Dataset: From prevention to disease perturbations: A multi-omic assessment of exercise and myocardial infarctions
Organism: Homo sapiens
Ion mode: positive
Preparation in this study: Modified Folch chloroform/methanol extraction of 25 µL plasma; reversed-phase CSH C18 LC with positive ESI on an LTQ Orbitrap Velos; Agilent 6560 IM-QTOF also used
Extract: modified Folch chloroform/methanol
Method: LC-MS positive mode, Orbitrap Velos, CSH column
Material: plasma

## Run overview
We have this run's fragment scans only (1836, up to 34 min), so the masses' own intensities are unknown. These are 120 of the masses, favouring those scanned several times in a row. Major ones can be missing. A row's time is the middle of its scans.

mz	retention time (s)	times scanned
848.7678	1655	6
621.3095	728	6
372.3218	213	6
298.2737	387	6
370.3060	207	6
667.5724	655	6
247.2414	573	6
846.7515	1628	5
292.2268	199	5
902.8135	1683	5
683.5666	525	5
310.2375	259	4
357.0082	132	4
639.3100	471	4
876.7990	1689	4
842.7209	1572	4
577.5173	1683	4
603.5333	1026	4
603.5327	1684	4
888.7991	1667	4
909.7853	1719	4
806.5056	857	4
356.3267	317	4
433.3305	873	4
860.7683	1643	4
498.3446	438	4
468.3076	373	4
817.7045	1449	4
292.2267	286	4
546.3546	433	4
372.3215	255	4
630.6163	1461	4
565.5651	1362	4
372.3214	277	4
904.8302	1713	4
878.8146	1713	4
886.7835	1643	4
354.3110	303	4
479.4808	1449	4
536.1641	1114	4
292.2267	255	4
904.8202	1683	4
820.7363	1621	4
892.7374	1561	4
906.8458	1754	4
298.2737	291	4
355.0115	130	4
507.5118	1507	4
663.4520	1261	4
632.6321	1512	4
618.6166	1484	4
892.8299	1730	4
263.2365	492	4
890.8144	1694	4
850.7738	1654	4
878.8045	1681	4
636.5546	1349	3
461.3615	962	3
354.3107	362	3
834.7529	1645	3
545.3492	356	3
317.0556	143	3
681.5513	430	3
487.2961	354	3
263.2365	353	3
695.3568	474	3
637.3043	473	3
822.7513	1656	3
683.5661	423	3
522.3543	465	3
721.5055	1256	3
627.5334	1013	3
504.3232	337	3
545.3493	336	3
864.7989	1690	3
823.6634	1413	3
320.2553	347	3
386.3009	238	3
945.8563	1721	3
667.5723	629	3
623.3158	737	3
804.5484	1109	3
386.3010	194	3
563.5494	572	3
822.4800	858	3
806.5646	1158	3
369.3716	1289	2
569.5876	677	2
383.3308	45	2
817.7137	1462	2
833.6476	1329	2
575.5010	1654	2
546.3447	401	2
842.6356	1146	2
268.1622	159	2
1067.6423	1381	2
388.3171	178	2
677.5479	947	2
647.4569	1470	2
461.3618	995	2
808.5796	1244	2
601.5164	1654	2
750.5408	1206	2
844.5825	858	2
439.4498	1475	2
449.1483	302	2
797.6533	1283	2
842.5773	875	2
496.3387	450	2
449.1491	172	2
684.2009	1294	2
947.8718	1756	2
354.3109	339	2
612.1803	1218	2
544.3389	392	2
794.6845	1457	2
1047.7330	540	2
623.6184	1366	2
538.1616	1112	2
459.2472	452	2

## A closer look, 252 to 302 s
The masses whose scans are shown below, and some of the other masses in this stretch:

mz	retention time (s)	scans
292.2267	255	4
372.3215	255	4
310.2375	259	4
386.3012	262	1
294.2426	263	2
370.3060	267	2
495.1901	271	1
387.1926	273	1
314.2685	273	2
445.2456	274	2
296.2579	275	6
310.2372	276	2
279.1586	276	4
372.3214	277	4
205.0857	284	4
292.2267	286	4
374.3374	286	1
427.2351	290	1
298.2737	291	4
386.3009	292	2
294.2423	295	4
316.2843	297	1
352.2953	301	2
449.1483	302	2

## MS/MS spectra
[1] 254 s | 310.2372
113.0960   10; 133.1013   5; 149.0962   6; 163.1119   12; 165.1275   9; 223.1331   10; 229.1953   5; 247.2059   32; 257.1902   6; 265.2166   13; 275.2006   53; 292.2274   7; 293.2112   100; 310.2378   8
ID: Composition C18H32NO3+; not identified further.
Peak assignments:
- 113.0960 C7H13O+
- 133.1013 C10H13+
- 149.0962 C10H13O+
- 163.1119 C11H15O+
- 165.1275 C11H17O+
- 223.1331 C13H19O3+ (loss of C5H13N)
- 229.1953 C17H25+
- 247.2059 C17H27O+ (loss of CH5NO2)
- 257.1902 C18H25O+ (loss of 2 H2O + NH3)
- 265.2166 C17H29O2+ (loss of CH3NO)
- 275.2006 C18H27O2+ (loss of H2O + NH3)
- 292.2274 C18H30NO2+ (loss of H2O)
- 293.2112 C18H29O3+ (loss of NH3)
- 310.2378 C18H32NO3+ precursor

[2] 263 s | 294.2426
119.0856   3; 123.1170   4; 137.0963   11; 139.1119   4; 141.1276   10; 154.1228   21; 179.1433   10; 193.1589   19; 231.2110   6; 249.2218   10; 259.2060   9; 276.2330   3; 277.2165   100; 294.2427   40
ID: Best ion formula, uncertain: C18H32NO2+.
Peak assignments:
- 137.0963 C9H13O+
- 141.1276 C9H17O+
- 154.1228 C9H16NO+
- 179.1433 C12H19O+
- 193.1589 C13H21O+
- 231.2110 C17H27+ (loss of CH5NO2)
- 249.2218 C17H29O+ (loss of CH3NO)
- 259.2060 C18H27O+ (loss of H2O + NH3)
- 277.2165 C18H29O2+ (loss of NH3)
- 294.2427 C18H32NO2+ precursor

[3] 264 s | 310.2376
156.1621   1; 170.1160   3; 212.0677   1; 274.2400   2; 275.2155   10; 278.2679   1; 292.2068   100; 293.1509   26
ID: Composition C18H32NO3+; not identified further. A better scan would help confirm this. Much of the strong signal is not assigned to this ion.

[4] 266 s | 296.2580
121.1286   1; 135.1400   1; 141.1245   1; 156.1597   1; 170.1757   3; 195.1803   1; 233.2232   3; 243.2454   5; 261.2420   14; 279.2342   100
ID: Composition C18H34NO2+; not identified further. A better scan would help confirm this.

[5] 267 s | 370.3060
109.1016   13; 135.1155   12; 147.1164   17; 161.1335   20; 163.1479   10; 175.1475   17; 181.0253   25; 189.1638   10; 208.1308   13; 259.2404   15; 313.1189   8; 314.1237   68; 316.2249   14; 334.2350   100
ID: Low-mass fragments fit 163.1479 C12H19+, 147.1164 C11H15+, 109.1016 C8H13+.

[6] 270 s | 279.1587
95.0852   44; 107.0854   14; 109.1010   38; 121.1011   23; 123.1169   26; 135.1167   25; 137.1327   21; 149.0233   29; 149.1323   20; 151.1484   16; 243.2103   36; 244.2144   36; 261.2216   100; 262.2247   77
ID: Ion C16H23O4+, likely [M+H]+ of C16H22O4; structure open. Likely class: Benzene and substituted derivatives.
Peak assignments:
- 95.0852 C7H11+
- 107.0854 C8H11+
- 109.1010 C8H13+
- 121.1011 C9H13+
- 123.1169 C9H15+
- 135.1167 C10H15+
- 137.1327 C10H17+
- 149.0233 C8H5O3+
- 149.1323 C11H17+
- 151.1484 C11H19+
Candidates for C16H22O4 [M+H]+, with the chance of each:
- Dibutyl phthalate, CCCCOC(=O)c1ccccc1C(=O)OCCCC (0.14)
- Diisobutyl phthalate, CC(C)COC(=O)c1ccccc1C(=O)OCC(C)C (0.11)
- MEHP, CCCCC(CC)COC(=O)c1ccccc1C(=O)O (0.04)
- Octyl hydrogen phthalate, CCCCCCCCOC(=O)c1ccccc1C(=O)O (0.03)
- something else (0.68)

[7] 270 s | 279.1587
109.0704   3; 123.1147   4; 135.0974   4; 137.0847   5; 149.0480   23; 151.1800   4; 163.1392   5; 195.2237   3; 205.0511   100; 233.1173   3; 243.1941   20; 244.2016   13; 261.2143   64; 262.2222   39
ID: Composition C16H23O4+; not identified further. A better scan would help confirm this. Much of the strong signal is not assigned to this ion.

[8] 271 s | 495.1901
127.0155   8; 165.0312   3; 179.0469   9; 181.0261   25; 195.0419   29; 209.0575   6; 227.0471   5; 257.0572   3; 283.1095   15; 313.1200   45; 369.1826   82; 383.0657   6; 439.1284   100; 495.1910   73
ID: Candidate ion formulas, none certain: C21H37O9P2+, score 0.82. Top candidate: [M+H]+ of C21H36O9P2. Under C21H37O9P2+: peaks explained: 439.1284 C17H29O9P2+, 383.0657 C13H21O9P2+, 369.1826 C19H30O5P+, 313.1200 C15H22O5P+, 283.1095 C14H20O4P+, 227.0471 C10H12O4P+, 209.0575 C7H14O5P+, 195.0419 C6H12O5P+, 181.0261 C5H10O5P+, 179.0469 C6H12O4P+, 127.0155 C2H8O4P+. Mass differences fit C4H8 to 439.1284.

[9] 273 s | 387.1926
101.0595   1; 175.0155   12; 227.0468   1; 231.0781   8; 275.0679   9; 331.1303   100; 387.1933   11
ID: Candidate ion formulas, none certain: C19H32O6P+, score 0.45. Mass differences fit C4H8 to 331.1303.

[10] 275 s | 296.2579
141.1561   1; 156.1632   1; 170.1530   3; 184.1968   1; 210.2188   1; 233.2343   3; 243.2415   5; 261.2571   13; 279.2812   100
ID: Best ion formula, uncertain: C18H34NO2+. Much of the strong signal is not assigned to this ion.

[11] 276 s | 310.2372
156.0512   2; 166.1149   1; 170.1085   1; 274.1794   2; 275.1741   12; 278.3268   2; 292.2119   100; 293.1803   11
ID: Composition C18H32NO3+; not identified further. A better scan would help confirm this. Much of the strong signal is not assigned to this ion.

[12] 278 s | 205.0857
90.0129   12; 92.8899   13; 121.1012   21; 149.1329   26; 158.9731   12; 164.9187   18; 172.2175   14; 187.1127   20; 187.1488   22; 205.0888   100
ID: Composition C12H13O3+; not identified further. A better scan would help confirm this.

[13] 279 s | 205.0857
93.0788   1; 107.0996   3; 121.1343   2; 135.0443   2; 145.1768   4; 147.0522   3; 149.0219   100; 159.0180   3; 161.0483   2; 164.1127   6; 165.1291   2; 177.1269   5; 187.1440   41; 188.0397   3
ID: Composition C12H13O3+; not identified further. A better scan would help confirm this.

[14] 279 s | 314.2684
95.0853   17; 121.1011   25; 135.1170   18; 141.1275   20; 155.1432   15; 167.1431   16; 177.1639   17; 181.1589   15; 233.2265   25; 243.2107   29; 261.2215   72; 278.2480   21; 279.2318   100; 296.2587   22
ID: Composition C18H36NO3+; not identified further.
Peak assignments:
- 95.0853 C7H11+
- 121.1011 C9H13+
- 135.1170 C10H15+
- 141.1275 C9H17O+
- 155.1432 C10H19O+
- 167.1431 C11H19O+
- 181.1589 C12H21O+
- 233.2265 C17H29+
- 243.2107 C18H27+
- 261.2215 C18H29O+ (loss of 2 H2O + NH3)
- 278.2480 C18H32NO+ (loss of 2 H2O)
- 279.2318 C18H31O2+ (loss of H2O + NH3)
- 296.2587 C18H34NO2+ (loss of H2O)

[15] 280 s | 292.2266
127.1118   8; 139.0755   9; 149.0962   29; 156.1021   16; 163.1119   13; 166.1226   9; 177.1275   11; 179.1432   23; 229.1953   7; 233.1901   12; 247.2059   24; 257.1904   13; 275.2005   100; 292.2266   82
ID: Composition C18H30NO2+; not identified further.
Peak assignments:
- 127.1118 C8H15O+
- 139.0755 C8H11O2+
- 149.0962 C10H13O+
- 156.1021 C8H14NO2+
- 163.1119 C11H15O+
- 166.1226 C10H16NO+
- 177.1275 C12H17O+
- 179.1432 C12H19O+
- 229.1953 C17H25+ (loss of CH5NO2)
- 233.1901 C16H25O+ (loss of C2H5NO)
- 247.2059 C17H27O+ (loss of CH3NO)
- 257.1904 C18H25O+ (loss of H2O + NH3)
- 275.2005 C18H27O2+ (loss of NH3)
- 292.2266 C18H30NO2+ precursor

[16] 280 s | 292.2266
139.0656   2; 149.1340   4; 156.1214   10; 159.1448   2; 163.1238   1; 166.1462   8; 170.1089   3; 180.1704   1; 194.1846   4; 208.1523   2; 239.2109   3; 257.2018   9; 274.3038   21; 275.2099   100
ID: Composition C18H30NO2+; not identified further. A better scan would help confirm this. Much of the strong signal is not assigned to this ion.

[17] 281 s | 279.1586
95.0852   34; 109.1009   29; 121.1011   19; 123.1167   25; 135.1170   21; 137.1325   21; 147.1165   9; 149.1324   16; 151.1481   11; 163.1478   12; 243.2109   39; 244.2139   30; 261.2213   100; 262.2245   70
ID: Ion C16H23O4+, likely [M+H]+ of C16H22O4; structure open.

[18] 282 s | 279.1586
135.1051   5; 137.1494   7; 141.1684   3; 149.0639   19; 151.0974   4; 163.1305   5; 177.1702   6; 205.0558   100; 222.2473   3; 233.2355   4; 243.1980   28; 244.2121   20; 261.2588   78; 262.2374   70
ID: Composition C16H23O4+; not identified further. A better scan would help confirm this. Much of the strong signal is not assigned to this ion.

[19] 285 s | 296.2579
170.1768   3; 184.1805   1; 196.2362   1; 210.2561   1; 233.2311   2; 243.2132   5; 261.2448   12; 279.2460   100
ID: Composition C18H34NO2+; not identified further. A better scan would help confirm this. Much of the strong signal is not assigned to this ion.

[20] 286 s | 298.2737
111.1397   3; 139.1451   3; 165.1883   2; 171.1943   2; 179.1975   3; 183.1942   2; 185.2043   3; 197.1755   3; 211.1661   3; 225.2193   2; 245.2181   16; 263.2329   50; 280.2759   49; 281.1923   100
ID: Best ion formula, uncertain: C18H36NO2+. Much of the strong signal is not assigned to this ion.

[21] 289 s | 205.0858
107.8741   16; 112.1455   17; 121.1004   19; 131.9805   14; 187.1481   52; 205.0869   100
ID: Best ion formula, uncertain: C12H13O3+. A better scan would help confirm this.

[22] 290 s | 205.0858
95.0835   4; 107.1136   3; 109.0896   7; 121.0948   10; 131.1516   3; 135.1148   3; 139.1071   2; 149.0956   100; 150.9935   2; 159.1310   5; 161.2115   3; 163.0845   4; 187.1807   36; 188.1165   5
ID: Composition C12H13O3+; not identified further. A better scan would help confirm this.
Peak assignments:
- 149.0956 C10H13O+ (loss of C2O2)

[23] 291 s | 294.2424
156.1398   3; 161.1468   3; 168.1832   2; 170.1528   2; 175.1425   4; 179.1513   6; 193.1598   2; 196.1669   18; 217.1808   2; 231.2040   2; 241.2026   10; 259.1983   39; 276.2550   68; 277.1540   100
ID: Composition C18H32NO2+; not identified further. A better scan would help confirm this. Much of the strong signal is not assigned to this ion.

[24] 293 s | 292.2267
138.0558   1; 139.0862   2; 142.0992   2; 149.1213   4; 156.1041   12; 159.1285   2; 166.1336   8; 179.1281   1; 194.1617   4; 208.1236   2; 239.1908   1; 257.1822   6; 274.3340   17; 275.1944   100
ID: Composition C18H30NO2+; not identified further. Much of the strong signal is not assigned to this ion.

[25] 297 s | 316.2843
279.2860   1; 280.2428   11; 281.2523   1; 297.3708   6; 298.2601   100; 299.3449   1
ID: Best ion formula, uncertain: C18H38NO3+. Much of the strong signal is not assigned to this ion.

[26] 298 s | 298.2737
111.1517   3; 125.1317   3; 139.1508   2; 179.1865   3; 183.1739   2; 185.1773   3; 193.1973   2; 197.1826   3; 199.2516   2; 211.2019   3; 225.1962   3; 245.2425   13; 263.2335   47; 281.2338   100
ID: Composition C18H36NO2+; not identified further.

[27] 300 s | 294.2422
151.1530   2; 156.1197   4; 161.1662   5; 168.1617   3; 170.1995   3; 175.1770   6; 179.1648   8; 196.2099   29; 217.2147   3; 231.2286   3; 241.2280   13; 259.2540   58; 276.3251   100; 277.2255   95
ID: Composition C18H32NO2+; not identified further. A better scan would help confirm this. Much of the strong signal is not assigned to this ion.

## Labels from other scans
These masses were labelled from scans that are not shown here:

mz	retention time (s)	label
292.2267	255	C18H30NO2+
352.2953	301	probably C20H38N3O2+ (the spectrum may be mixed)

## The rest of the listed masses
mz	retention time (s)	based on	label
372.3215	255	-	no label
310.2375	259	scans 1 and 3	C18H32NO3+
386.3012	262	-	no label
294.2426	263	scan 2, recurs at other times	tentatively C18H32NO2+ (perhaps background, or a peak's tail)
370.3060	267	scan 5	no label
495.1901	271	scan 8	no label
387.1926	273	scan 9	no label
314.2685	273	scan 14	C18H36NO3+
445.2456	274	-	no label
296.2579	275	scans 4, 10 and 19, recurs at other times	probably C18H34NO2+ (perhaps background, or a peak's tail)
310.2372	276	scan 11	probably C18H32NO3+ (the spectrum may be mixed)
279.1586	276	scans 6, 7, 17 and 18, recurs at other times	probably C16H22O4 [M+H]+ (perhaps background, or a peak's tail)
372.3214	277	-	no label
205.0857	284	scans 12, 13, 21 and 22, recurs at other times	probably C12H13O3+ (perhaps background, or a peak's tail)
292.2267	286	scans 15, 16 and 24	C18H30NO2+
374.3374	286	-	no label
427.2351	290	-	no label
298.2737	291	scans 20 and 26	tentatively C18H36NO2+ (the spectrum may be mixed)
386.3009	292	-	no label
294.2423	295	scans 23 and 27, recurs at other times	probably C18H32NO2+ (the spectrum may be mixed) (perhaps background, or a peak's tail)
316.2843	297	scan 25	tentatively C18H38NO3+ (the spectrum may be mixed)
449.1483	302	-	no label